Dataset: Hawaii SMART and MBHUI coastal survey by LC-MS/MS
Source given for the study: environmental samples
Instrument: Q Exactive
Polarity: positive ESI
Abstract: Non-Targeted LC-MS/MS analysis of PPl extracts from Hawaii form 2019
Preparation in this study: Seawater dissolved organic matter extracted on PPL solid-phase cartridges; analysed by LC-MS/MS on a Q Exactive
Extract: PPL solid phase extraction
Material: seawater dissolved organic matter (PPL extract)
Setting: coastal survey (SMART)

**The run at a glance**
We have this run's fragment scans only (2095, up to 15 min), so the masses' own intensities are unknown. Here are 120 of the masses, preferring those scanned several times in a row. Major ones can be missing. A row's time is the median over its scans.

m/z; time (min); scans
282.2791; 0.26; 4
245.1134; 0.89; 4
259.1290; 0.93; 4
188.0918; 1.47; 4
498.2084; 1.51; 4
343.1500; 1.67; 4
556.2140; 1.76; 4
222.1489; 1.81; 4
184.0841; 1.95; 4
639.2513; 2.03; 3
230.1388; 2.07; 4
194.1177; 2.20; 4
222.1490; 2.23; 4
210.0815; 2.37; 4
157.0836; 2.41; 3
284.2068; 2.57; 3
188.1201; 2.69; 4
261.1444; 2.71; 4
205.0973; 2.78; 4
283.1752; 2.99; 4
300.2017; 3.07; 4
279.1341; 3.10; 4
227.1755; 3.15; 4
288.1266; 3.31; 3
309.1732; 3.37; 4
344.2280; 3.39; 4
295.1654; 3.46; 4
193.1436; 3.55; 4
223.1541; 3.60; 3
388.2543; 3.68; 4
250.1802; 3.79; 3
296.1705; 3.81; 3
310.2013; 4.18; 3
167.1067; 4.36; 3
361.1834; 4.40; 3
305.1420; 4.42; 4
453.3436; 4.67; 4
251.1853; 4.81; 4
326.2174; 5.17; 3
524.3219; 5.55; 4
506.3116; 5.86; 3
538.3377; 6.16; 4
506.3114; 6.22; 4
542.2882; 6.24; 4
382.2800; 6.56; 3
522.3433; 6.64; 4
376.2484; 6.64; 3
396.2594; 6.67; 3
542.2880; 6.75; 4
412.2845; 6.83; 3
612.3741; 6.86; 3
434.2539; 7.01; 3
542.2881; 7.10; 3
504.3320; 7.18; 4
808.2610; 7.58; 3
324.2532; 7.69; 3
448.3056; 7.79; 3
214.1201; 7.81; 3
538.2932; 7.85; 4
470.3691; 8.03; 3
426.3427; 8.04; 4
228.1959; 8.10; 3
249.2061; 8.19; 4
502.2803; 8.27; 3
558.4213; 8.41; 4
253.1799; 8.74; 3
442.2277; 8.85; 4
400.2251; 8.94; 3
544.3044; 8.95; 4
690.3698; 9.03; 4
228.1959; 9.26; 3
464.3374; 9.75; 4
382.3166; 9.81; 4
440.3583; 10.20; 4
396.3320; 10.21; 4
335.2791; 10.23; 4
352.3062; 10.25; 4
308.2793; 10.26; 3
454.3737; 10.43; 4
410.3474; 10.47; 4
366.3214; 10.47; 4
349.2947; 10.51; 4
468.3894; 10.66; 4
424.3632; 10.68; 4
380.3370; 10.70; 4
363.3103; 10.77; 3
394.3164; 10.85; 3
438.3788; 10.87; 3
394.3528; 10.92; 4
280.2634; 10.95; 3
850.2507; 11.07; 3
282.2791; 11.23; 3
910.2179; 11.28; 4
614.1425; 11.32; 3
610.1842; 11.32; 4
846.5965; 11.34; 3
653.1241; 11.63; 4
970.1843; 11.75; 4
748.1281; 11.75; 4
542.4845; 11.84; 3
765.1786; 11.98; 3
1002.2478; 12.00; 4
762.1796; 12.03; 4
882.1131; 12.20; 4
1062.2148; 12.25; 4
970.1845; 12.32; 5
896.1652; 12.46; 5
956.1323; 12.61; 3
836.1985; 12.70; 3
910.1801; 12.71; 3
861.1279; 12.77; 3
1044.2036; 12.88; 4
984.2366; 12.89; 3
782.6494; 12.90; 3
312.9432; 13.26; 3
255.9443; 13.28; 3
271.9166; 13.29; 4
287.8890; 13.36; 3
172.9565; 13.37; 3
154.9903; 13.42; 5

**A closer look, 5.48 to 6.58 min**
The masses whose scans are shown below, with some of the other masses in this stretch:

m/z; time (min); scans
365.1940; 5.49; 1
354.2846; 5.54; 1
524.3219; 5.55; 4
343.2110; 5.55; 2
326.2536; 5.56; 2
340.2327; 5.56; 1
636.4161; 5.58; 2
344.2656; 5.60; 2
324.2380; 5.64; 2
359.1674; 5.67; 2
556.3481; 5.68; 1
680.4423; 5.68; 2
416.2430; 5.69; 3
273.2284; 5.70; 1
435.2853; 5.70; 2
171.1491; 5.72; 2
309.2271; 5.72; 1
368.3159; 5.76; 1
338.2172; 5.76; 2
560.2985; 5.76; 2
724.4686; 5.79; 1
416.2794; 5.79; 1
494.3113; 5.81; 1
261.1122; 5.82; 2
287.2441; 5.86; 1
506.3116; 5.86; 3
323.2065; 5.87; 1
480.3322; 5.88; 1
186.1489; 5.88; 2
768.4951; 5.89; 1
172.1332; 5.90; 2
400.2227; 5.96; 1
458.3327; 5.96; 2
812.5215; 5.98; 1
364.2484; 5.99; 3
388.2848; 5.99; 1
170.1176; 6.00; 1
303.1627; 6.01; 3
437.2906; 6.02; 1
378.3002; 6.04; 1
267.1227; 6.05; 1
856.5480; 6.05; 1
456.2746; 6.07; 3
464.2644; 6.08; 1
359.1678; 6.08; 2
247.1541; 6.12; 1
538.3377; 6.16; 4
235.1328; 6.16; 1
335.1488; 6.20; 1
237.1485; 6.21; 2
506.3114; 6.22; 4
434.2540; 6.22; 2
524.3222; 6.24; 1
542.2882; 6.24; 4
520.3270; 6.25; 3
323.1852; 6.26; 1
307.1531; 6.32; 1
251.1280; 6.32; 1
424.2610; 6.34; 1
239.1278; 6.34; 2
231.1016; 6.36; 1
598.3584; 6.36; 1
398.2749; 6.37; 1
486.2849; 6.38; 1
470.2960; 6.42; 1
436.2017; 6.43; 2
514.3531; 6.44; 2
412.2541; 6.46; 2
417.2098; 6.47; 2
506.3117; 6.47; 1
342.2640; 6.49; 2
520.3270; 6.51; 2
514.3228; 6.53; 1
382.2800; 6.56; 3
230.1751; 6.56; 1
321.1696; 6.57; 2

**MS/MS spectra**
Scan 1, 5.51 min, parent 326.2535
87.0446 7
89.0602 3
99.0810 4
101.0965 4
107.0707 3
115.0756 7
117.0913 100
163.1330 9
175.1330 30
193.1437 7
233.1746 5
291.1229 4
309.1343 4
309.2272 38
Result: Ion C15H36NO6+, likely [M+NH4]+ of C15H32O6; structure open. (p = 0.98).
Peak assignments:
m/z 309.2272 C15H33O6+ (NH3 lost)
m/z 233.1746 C12H25O4+
m/z 193.1437 C9H21O4+
m/z 175.1330 C9H19O3+
m/z 163.1330 C8H19O3+
m/z 117.0913 C6H13O2+
m/z 115.0756 C6H11O2+
m/z 99.0810 C6H11O+
m/z 87.0446 C4H7O2+

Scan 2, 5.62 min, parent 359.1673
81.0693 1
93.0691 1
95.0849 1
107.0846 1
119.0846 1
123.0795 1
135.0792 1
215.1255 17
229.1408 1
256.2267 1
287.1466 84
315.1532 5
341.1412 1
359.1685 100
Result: Ion C15H28NaO8+, likely [M+Na]+ of C15H28O8; structure open. This ion alone may not settle the call. (p = 0.82).
Peak assignments:
m/z 359.1685 C15H28NaO8+ (precursor)
m/z 287.1466 C12H24NaO6+ (C3H4O2 lost)
m/z 215.1255 C9H20NaO4+

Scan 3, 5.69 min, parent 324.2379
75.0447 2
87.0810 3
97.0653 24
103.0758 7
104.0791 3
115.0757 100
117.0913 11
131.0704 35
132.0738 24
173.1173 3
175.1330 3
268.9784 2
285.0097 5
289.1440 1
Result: Ion C15H34NO6+, likely [M+NH4]+ of C15H30O6; structure open. (p = 0.95).
Peak assignments:
m/z 131.0704 C6H11O3+
m/z 117.0913 C6H13O2+
m/z 115.0757 C6H11O2+
m/z 103.0758 C5H11O2+
m/z 97.0653 C6H9O+

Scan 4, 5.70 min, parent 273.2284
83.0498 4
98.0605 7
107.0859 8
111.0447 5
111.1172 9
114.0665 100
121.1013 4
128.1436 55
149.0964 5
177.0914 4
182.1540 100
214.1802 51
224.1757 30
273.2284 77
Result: Ion C13H29N4O2+, likely [M+H]+ of C13H28N4O2; structure open. (p = 0.78).
Peak assignments:
m/z 273.2284 C13H29N4O2+ (precursor)
m/z 224.1757 C12H22N3O+
m/z 214.1802 C12H24NO2+ (CH5N3 lost)
m/z 182.1540 C11H20NO+ (C2H9N3O lost)
m/z 149.0964 C10H13O+
m/z 128.1436 C8H18N+
m/z 121.1013 C9H13+
m/z 114.0665 C4H8N3O+
m/z 111.1172 C8H15+
m/z 111.0447 C6H7O2+
m/z 107.0859 C8H11+
m/z 98.0605 C5H8NO+

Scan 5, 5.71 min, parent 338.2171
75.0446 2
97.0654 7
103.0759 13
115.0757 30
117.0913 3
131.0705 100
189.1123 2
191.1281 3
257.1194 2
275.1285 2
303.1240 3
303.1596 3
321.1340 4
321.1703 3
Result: Ion C15H32NO7+, likely [M+NH4]+ of C15H28O7; structure open. (p = 0.93).
Peak assignments:
m/z 131.0705 C6H11O3+
m/z 115.0757 C6H11O2+
m/z 103.0759 C5H11O2+
m/z 97.0654 C6H9O+

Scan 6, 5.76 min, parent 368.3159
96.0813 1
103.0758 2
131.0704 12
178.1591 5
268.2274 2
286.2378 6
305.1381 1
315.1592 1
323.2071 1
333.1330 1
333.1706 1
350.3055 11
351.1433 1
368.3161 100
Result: Ion C22H42NO3+, likely [M+H]+ of C22H41NO3; structure open. (p = 0.83).
Peak assignments:
m/z 368.3161 C22H42NO3+ (precursor)
m/z 350.3055 C22H40NO2+ (H2O lost)
m/z 286.2378 C16H32NO3+ (C6H10 lost)
m/z 268.2274 C16H30NO2+
m/z 178.1591 C12H20N+
m/z 131.0704 C6H11O3+
m/z 103.0758 C5H11O2+
m/z 96.0813 C6H10N+

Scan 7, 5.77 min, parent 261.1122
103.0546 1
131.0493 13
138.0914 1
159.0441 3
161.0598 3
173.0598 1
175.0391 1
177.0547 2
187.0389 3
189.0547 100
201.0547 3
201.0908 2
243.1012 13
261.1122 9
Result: Composition C15H17O4+; not identified further. (p = 1.00). Class: Coumarins and derivatives.
Peak assignments:
m/z 261.1122 C15H17O4+ (precursor)
m/z 189.0547 C11H9O3+ (C4H8O lost)
m/z 131.0493 C9H7O+

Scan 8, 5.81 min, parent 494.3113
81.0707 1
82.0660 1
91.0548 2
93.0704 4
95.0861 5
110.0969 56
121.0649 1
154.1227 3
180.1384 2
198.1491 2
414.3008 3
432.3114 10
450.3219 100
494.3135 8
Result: Tentative composition C27H44NO7+. (p = 0.75).
Peak assignments:
m/z 494.3135 C27H44NO7+ (precursor)
m/z 450.3219 C26H44NO5+ (CO2 lost)
m/z 432.3114 C26H42NO4+ (CH2O3 lost)
m/z 110.0969 C7H12N+
m/z 95.0861 C7H11+

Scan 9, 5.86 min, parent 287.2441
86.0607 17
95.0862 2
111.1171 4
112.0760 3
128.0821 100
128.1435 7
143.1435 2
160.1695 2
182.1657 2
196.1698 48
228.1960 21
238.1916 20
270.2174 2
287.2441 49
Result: Ion C14H31N4O2+, likely [M+H]+ of C14H30N4O2; structure open. (p = 0.76).
Peak assignments:
m/z 287.2441 C14H31N4O2+ (precursor)
m/z 238.1916 C13H24N3O+
m/z 228.1960 C13H26NO2+ (CH5N3 lost)
m/z 196.1698 C12H22NO+ (C2H9N3O lost)
m/z 128.1435 C8H18N+
m/z 128.0821 C5H10N3O+
m/z 111.1171 C8H15+
m/z 86.0607 C4H8NO+

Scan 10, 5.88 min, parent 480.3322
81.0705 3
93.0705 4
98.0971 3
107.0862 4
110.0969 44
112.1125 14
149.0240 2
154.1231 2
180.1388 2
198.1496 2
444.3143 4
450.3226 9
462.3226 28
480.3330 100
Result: Composition C27H46NO6+; not identified further. (p = 0.99). Class: Steroids and steroid derivatives.
Peak assignments:
m/z 480.3330 C27H46NO6+ (precursor)
m/z 462.3226 C27H44NO5+ (H2O lost)
m/z 450.3226 C26H44NO5+ (CH2O lost)
m/z 198.1496 C11H20NO2+
m/z 180.1388 C11H18NO+
m/z 154.1231 C9H16NO+
m/z 149.0240 C8H5O3+
m/z 112.1125 C7H14N+
m/z 110.0969 C7H12N+
m/z 107.0862 C8H11+
m/z 98.0971 C6H12N+
m/z 93.0705 C7H9+
m/z 81.0705 C6H9+

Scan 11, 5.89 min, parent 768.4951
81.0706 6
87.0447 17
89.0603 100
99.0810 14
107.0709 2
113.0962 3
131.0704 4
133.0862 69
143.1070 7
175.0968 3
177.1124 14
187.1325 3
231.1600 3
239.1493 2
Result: Ion C34H74NO17+, likely [M+NH4]+ of C34H70O17; structure open. (p = 0.92). Class: Organooxygen compounds.
Peak assignments:
m/z 177.1124 C8H17O4+
m/z 143.1070 C8H15O2+
m/z 133.0862 C6H13O3+
m/z 131.0704 C6H11O3+
m/z 99.0810 C6H11O+
m/z 89.0603 C4H9O2+
m/z 87.0447 C4H7O2+
m/z 81.0706 C6H9+
Possible structures for C34H70O17 [M+NH4]+ (probability):
CCC(CO)(COCCOCCOCCOCCOCCOCCOCCO)COCCOCCOCCOCCOCCOCCOCCO (in silico) (7%)
CCC(COCCOCCOCCOCCO)(COCCOCCOCCOCCOCCO)COCCOCCOCCOCCOCCO (in silico) (4%)
other (89%)

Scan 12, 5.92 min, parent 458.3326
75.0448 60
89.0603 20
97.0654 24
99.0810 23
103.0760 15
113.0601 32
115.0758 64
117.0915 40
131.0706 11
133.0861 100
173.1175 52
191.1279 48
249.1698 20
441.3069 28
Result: Ion C21H48NO9+, likely [M+NH4]+ of C21H44O9; structure open. (p = 0.97).
Peak assignments:
m/z 441.3069 C21H45O9+ (NH3 lost)
m/z 249.1698 C12H25O5+
m/z 191.1279 C9H19O4+
m/z 173.1175 C9H17O3+
m/z 133.0861 C6H13O3+
m/z 131.0706 C6H11O3+
m/z 117.0915 C6H13O2+
m/z 115.0758 C6H11O2+
m/z 113.0601 C6H9O2+
m/z 103.0760 C5H11O2+
m/z 99.0810 C6H11O+
m/z 97.0654 C6H9O+
m/z 89.0603 C4H9O2+
m/z 75.0448 C3H7O2+

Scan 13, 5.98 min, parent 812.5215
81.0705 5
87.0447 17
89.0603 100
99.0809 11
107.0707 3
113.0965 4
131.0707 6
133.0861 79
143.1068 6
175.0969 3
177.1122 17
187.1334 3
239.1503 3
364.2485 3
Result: Ion C36H78NO18+, likely [M+NH4]+ of C36H74O18; structure open. (p = 0.91).
Peak assignments:
m/z 177.1122 C8H17O4+
m/z 143.1068 C8H15O2+
m/z 133.0861 C6H13O3+
m/z 131.0707 C6H11O3+
m/z 113.0965 C7H13O+
m/z 99.0809 C6H11O+
m/z 89.0603 C4H9O2+
m/z 87.0447 C4H7O2+
m/z 81.0705 C6H9+

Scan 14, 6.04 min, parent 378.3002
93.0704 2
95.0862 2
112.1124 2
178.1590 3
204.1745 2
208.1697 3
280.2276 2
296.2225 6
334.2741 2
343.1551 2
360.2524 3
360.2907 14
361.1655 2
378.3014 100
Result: Composition C23H40NO3+; not identified further. (p = 1.00).
Peak assignments:
m/z 378.3014 C23H40NO3+ (precursor)
m/z 360.2907 C23H38NO2+ (H2O lost)
m/z 334.2741 C21H36NO2+ (C2H4O lost)
m/z 296.2225 C17H30NO3+ (C6H10 lost)
m/z 280.2276 C17H30NO2+ (C6H10O lost)
m/z 208.1697 C13H22NO+
m/z 204.1745 C14H22N+
m/z 178.1590 C12H20N+
m/z 112.1124 C7H14N+
m/z 95.0862 C7H11+
m/z 93.0704 C7H9+

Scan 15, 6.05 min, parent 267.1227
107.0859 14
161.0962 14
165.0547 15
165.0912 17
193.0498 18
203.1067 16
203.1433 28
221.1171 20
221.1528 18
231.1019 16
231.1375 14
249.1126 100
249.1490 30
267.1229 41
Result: Composition C14H19O5+; not identified further. (p = 0.98).
Peak assignments:
m/z 267.1229 C14H19O5+ (precursor)
m/z 249.1126 C14H17O4+ (H2O lost)
m/z 231.1019 C14H15O3+ (2 H2O lost)
m/z 221.1171 C13H17O3+ (CH2O2 lost)
m/z 203.1067 C13H15O2+ (CH2O2 + H2O lost)
m/z 193.0498 C10H9O4+ (C4H10O lost)
m/z 165.0912 C10H13O2+
m/z 165.0547 C9H9O3+
m/z 161.0962 C11H13O+
m/z 107.0859 C8H11+

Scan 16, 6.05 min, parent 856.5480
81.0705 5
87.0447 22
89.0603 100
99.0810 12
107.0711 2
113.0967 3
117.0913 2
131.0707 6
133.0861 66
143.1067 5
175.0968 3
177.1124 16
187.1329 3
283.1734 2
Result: Tentative composition C38H82NO19+. (p = 0.66).
Peak assignments:
m/z 177.1124 C8H17O4+
m/z 143.1067 C8H15O2+
m/z 133.0861 C6H13O3+
m/z 131.0707 C6H11O3+
m/z 99.0810 C6H11O+
m/z 89.0603 C4H9O2+
m/z 87.0447 C4H7O2+
m/z 81.0705 C6H9+
Possible structures for C38H78O19 [M+NH4]+ (probability):
CCC(CO)(COCCOCCOCCOCCOCCOCCOCCOCCO)COCCOCCOCCOCCOCCOCCOCCOCCO (in silico) (8%)
OCCOCCOCCOCCOCCOCCOCCOCCOCCCCOCCOCCOCCOCCOCCOCCOCCOCCOCCO (4%)
other (88%)

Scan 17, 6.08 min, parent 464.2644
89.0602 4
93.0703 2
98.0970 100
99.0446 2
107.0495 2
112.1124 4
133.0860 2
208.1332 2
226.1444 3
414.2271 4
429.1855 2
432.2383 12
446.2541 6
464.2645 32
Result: Composition C25H38NO7+; not identified further. (p = 0.99).
Peak assignments:
m/z 464.2645 C25H38NO7+ (precursor)
m/z 446.2541 C25H36NO6+ (H2O lost)
m/z 432.2383 C24H34NO6+ (CH4O lost)
m/z 98.0970 C6H12N+

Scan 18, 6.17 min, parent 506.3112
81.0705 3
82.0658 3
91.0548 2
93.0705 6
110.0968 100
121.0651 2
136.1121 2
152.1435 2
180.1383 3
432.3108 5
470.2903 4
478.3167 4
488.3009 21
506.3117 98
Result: Tentative composition C28H44NO7+. (p = 0.86).
Peak assignments:
m/z 506.3117 C28H44NO7+ (precursor)
m/z 488.3009 C28H42NO6+ (H2O lost)
m/z 432.3108 C26H42NO4+ (C2H2O3 lost)
m/z 110.0968 C7H12N+
m/z 93.0705 C7H9+

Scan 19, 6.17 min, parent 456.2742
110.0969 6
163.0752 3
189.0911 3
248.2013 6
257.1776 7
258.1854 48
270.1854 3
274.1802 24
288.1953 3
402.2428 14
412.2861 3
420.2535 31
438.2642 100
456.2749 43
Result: Composition C27H38NO5+; not identified further. (p = 0.99).
Peak assignments:
m/z 456.2749 C27H38NO5+ (precursor)
m/z 438.2642 C27H36NO4+ (H2O lost)
m/z 420.2535 C27H34NO3+ (2 H2O lost)
m/z 402.2428 C27H32NO2+ (3 H2O lost)
m/z 274.1802 C17H24NO2+
m/z 258.1854 C17H24NO+
m/z 248.2013 C16H26NO+
m/z 110.0969 C7H12N+

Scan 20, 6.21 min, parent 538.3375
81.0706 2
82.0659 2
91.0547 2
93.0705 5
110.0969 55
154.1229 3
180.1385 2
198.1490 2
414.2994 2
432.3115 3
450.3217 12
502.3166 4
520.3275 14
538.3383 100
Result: Composition C29H48NO8+; not identified further. (p = 0.94).
Peak assignments:
m/z 538.3383 C29H48NO8+ (precursor)
m/z 520.3275 C29H46NO7+ (H2O lost)
m/z 502.3166 C29H44NO6+ (2 H2O lost)
m/z 450.3217 C26H44NO5+ (C3H4O3 lost)
m/z 432.3115 C26H42NO4+
m/z 180.1385 C11H18NO+
m/z 154.1229 C9H16NO+
m/z 110.0969 C7H12N+
m/z 93.0705 C7H9+
m/z 81.0706 C6H9+

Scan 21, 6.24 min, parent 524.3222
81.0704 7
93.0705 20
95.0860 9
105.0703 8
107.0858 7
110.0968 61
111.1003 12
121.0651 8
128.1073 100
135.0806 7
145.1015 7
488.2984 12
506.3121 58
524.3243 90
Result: Tentative composition C28H46NO8+. (p = 0.80).
Peak assignments:
m/z 524.3243 C28H46NO8+ (precursor)
m/z 506.3121 C28H44NO7+ (H2O lost)
m/z 145.1015 C11H13+
m/z 135.0806 C9H11O+
m/z 128.1073 C7H14NO+
m/z 121.0651 C8H9O+
m/z 110.0968 C7H12N+
m/z 107.0858 C8H11+
m/z 105.0703 C8H9+
m/z 95.0860 C7H11+
m/z 93.0705 C7H9+
m/z 81.0704 C6H9+

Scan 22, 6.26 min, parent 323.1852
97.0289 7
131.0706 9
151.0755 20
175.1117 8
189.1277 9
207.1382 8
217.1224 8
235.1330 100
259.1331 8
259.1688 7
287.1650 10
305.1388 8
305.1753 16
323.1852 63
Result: Composition C18H27O5+; not identified further. (p = 1.00).
Peak assignments:
m/z 323.1852 C18H27O5+ (precursor)
m/z 305.1753 C18H25O4+ (H2O lost)
m/z 287.1650 C18H23O3+ (2 H2O lost)
m/z 259.1331 C16H19O3+
m/z 235.1330 C14H19O3+ (C4H8O2 lost)
m/z 217.1224 C14H17O2+
m/z 207.1382 C13H19O2+
m/z 189.1277 C13H17O+
m/z 175.1117 C12H15O+
m/z 151.0755 C9H11O2+
m/z 131.0706 C6H11O3+
m/z 97.0289 C5H5O2+

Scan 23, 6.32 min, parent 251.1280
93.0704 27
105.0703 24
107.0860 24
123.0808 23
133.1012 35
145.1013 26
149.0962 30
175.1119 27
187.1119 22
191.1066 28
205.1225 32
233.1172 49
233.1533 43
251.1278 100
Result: Ion C14H19O4+, likely [M+H]+ of C14H18O4; structure open. (p = 0.94).
Peak assignments:
m/z 251.1278 C14H19O4+ (precursor)
m/z 233.1172 C14H17O3+ (H2O lost)
m/z 205.1225 C13H17O2+ (CH2O2 lost)
m/z 191.1066 C12H15O2+ (C2H4O2 lost)
m/z 187.1119 C13H15O+ (CH2O2 + H2O lost)
m/z 175.1119 C12H15O+ (C2H4O3 lost)
m/z 149.0962 C10H13O+
m/z 145.1013 C11H13+
m/z 133.1012 C10H13+
m/z 123.0808 C8H11O+
m/z 107.0860 C8H11+
m/z 105.0703 C8H9+
m/z 93.0704 C7H9+

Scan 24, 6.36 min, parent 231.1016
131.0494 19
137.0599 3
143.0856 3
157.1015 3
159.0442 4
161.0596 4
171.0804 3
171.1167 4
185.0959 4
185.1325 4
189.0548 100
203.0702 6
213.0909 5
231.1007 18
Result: Composition C14H15O3+; not identified further. (p = 1.00). Class: Coumarins and derivatives.
Peak assignments:
m/z 231.1007 C14H15O3+ (precursor)
m/z 213.0909 C14H13O2+ (H2O lost)
m/z 203.0702 C12H11O3+ (C2H4 lost)
m/z 189.0548 C11H9O3+ (C3H6 lost)
m/z 185.0959 C13H13O+ (CH2O2 lost)
m/z 159.0442 C10H7O2+ (C4H8O lost)
m/z 131.0494 C9H7O+
Possible structures for C14H14O3 [M+H]+ (probability):
C=C(C)Cc1c(OC)ccc2ccc(=O)oc12 (in silico) (10%)
CC=CCc1c(OC)ccc2ccc(=O)oc12 (in silico) (5%)
other (85%)

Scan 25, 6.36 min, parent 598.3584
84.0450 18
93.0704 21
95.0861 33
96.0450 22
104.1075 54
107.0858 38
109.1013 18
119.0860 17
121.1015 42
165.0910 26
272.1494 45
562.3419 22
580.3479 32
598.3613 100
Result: Tentative composition C31H52NO10+. (p = 0.82).
Peak assignments:
m/z 598.3613 C31H52NO10+ (precursor)
m/z 580.3479 C31H50NO9+ (H2O lost)
m/z 272.1494 C13H22NO5+
m/z 165.0910 C10H13O2+
m/z 121.1015 C9H13+
m/z 119.0860 C9H11+
m/z 109.1013 C8H13+
m/z 107.0858 C8H11+
m/z 104.1075 C5H14NO+
m/z 96.0450 C5H6NO+
m/z 95.0861 C7H11+
m/z 93.0704 C7H9+
m/z 84.0450 C4H6NO+

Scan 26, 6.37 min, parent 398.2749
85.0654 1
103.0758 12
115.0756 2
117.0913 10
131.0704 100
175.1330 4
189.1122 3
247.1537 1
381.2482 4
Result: Ion C18H40NO8+, likely [M+NH4]+ of C18H36O8; structure open. (p = 0.97).
Peak assignments:
m/z 381.2482 C18H37O8+ (NH3 lost)
m/z 175.1330 C9H19O3+
m/z 131.0704 C6H11O3+
m/z 117.0913 C6H13O2+
m/z 103.0758 C5H11O2+
Possible structures for C18H36O8 [M+NH4]+ (probability):
CC(O)COC(C)COC(C)COC(C)COC(C)COC(C)C(=O)O (in silico) (14%)
CC(O)COC(C)COC(C)COC(C)C(=O)OC(C)COC(C)CO (5%)
other (81%)

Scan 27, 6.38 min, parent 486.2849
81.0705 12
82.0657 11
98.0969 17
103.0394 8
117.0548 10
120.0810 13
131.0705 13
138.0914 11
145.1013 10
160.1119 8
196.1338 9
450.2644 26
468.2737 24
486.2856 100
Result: Composition C28H40NO6+; not identified further. (p = 0.99).
Peak assignments:
m/z 486.2856 C28H40NO6+ (precursor)
m/z 450.2644 C28H36NO4+ (2 H2O lost)
m/z 196.1338 C11H18NO2+
m/z 160.1119 C11H14N+
m/z 145.1013 C11H13+
m/z 138.0914 C8H12NO+
m/z 131.0705 C6H11O3+
m/z 120.0810 C8H10N+
m/z 117.0548 C5H9O3+
m/z 103.0394 C4H7O3+
m/z 98.0969 C6H12N+
m/z 82.0657 C5H8N+
m/z 81.0705 C6H9+

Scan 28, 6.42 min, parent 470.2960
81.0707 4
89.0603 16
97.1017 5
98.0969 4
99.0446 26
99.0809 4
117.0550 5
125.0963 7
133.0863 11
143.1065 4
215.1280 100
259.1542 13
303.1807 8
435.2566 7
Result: Ion C21H44NO10+, likely [M+NH4]+ of C21H40O10; structure open. (p = 0.95).
Peak assignments:
m/z 215.1280 C11H19O4+
m/z 143.1065 C8H15O2+
m/z 133.0863 C6H13O3+
m/z 125.0963 C8H13O+
m/z 117.0550 C5H9O3+
m/z 99.0809 C6H11O+
m/z 99.0446 C5H7O2+
m/z 97.1017 C7H13+
m/z 89.0603 C4H9O2+

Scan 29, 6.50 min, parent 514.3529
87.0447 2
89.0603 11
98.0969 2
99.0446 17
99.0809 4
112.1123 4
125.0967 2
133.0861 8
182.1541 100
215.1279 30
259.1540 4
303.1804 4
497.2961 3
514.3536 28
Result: The ion is best explained as C31H48NO5+.
Peak assignments:
m/z 514.3536 C31H48NO5+ (precursor)
m/z 259.1540 C13H23O5+
m/z 215.1279 C11H19O4+
m/z 182.1541 C11H20NO+
m/z 99.0809 C6H11O+
m/z 99.0446 C5H7O2+

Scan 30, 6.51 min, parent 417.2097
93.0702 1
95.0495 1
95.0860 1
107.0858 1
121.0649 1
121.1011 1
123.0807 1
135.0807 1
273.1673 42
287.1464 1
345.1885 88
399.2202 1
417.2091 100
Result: Ion C18H34NaO9+, likely [M+Na]+ of C18H34O9; structure open. (p = 0.95).
Peak assignments:
m/z 417.2091 C18H34NaO9+ (precursor)
m/z 345.1885 C15H30NaO7+ (C3H4O2 lost)
m/z 273.1673 C12H26NaO5+
Possible structures for C18H34O9 [M+Na]+ (probability):
O=C(O)CCOCCCOCCCOCCCOCCCOCCC(=O)O (in silico) (15%)
C=CCOCCOCCOCCOCCOCCOCCOCCC(=O)O (8%)
other (77%)

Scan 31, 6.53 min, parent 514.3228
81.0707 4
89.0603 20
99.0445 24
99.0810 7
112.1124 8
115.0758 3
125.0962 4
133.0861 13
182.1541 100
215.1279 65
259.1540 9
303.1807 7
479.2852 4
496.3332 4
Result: Composition C23H48NO11+; not identified further. (p = 0.97).
Peak assignments:
m/z 479.2852 C23H43O10+ (H2O + NH3 lost)
m/z 259.1540 C13H23O5+
m/z 215.1279 C11H19O4+
m/z 182.1541 C11H20NO+
m/z 133.0861 C6H13O3+
m/z 99.0810 C6H11O+
m/z 99.0445 C5H7O2+
m/z 89.0603 C4H9O2+

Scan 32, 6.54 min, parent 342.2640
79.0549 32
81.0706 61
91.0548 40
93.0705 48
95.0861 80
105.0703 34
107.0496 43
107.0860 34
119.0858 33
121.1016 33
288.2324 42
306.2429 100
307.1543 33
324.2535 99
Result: Composition C19H36NO4+; not identified further. (p = 0.99).
Peak assignments:
m/z 324.2535 C19H34NO3+ (H2O lost)
m/z 306.2429 C19H32NO2+ (2 H2O lost)
m/z 288.2324 C19H30NO+ (3 H2O lost)
m/z 121.1016 C9H13+
m/z 119.0858 C9H11+
m/z 107.0860 C8H11+
m/z 107.0496 C7H7O+
m/z 105.0703 C8H9+
m/z 95.0861 C7H11+
m/z 93.0705 C7H9+
m/z 91.0548 C7H7+
m/z 81.0706 C6H9+
m/z 79.0549 C6H7+

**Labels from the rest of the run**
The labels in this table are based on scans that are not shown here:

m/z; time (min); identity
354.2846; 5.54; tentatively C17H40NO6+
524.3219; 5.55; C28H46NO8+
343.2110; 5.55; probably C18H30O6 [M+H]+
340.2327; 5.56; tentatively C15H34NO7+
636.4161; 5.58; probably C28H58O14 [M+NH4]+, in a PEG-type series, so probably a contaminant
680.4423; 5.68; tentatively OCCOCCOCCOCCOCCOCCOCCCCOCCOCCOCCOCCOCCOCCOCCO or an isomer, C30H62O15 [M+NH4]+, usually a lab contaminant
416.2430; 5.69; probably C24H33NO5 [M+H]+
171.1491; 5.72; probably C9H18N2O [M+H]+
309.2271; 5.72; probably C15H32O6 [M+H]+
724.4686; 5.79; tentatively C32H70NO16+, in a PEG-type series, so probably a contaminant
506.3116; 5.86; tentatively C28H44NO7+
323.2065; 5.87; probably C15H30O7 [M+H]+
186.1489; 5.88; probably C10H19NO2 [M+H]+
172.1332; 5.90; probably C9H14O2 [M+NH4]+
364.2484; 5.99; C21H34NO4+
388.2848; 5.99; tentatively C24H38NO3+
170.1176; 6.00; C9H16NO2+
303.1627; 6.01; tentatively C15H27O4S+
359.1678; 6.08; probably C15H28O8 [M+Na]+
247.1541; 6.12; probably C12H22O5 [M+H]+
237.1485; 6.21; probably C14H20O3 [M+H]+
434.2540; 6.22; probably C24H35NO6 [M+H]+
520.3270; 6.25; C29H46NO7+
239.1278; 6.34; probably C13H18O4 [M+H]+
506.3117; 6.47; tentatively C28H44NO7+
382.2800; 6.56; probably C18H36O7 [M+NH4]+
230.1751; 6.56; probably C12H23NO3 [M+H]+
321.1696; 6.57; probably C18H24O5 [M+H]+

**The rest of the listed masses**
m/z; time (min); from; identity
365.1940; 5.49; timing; probably [M+Na]+ of the molecule that gives 343.2110 (C18H30O6)
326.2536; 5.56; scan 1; probably C15H32O6 [M+NH4]+
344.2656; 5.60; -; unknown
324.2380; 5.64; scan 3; probably C15H30O6 [M+NH4]+
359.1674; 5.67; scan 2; probably C15H28O8 [M+Na]+
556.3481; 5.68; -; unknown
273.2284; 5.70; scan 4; probably C13H28N4O2 [M+H]+
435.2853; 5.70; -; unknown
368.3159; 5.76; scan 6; probably C22H41NO3 [M+H]+
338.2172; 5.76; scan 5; probably C15H28O7 [M+NH4]+
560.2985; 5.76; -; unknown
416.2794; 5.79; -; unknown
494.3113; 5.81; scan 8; tentatively C27H44NO7+
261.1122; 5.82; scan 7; C15H17O4+
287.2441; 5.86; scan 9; probably C14H30N4O2 [M+H]+
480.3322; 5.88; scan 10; C27H46NO6+
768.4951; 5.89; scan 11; probably C34H70O17 [M+NH4]+, in a PEG-type series, so probably a contaminant
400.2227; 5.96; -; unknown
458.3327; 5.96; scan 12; probably C21H44O9 [M+NH4]+
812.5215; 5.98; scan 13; probably C36H74O18 [M+NH4]+, in a PEG-type series, so probably a contaminant
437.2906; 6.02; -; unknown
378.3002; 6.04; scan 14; C23H40NO3+
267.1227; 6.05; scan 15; C14H19O5+
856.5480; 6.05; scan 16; tentatively C38H82NO19+, in a PEG-type series, so probably a contaminant
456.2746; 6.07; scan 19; C27H38NO5+
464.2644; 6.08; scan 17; C25H38NO7+
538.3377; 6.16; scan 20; C29H48NO8+
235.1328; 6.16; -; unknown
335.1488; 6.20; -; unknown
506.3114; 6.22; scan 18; tentatively C28H44NO7+
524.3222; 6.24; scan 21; tentatively C28H46NO8+
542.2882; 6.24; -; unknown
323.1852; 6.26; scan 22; C18H27O5+
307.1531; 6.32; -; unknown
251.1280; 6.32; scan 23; probably C14H18O4 [M+H]+
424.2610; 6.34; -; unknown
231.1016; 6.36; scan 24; C14H15O3+
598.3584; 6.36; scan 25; tentatively C31H52NO10+
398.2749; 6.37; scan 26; probably C18H36O8 [M+NH4]+
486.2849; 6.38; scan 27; C28H40NO6+
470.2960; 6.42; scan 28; probably C21H40O10 [M+NH4]+, in a PEG-type series, so probably a contaminant
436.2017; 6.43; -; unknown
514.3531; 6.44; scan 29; C31H48NO5+
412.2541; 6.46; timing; probably [M+NH4]+ of the molecule that gives 417.2098 (C18H34O9)
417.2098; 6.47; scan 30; probably C18H34O9 [M+Na]+
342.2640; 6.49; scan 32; C19H36NO4+
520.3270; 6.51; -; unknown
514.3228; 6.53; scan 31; C23H48NO11+, in a PEG-type series, so probably a contaminant

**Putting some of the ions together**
- At 5.55 min, 2 masses probably come from one molecule, C18H30O6: 343.2110 [M+H]+ and 365.1940 [M+Na]+.
- At 6.47 min, 2 masses probably come from one molecule, C18H34O9: 417.2098 [M+Na]+ and 412.2541 [M+NH4]+.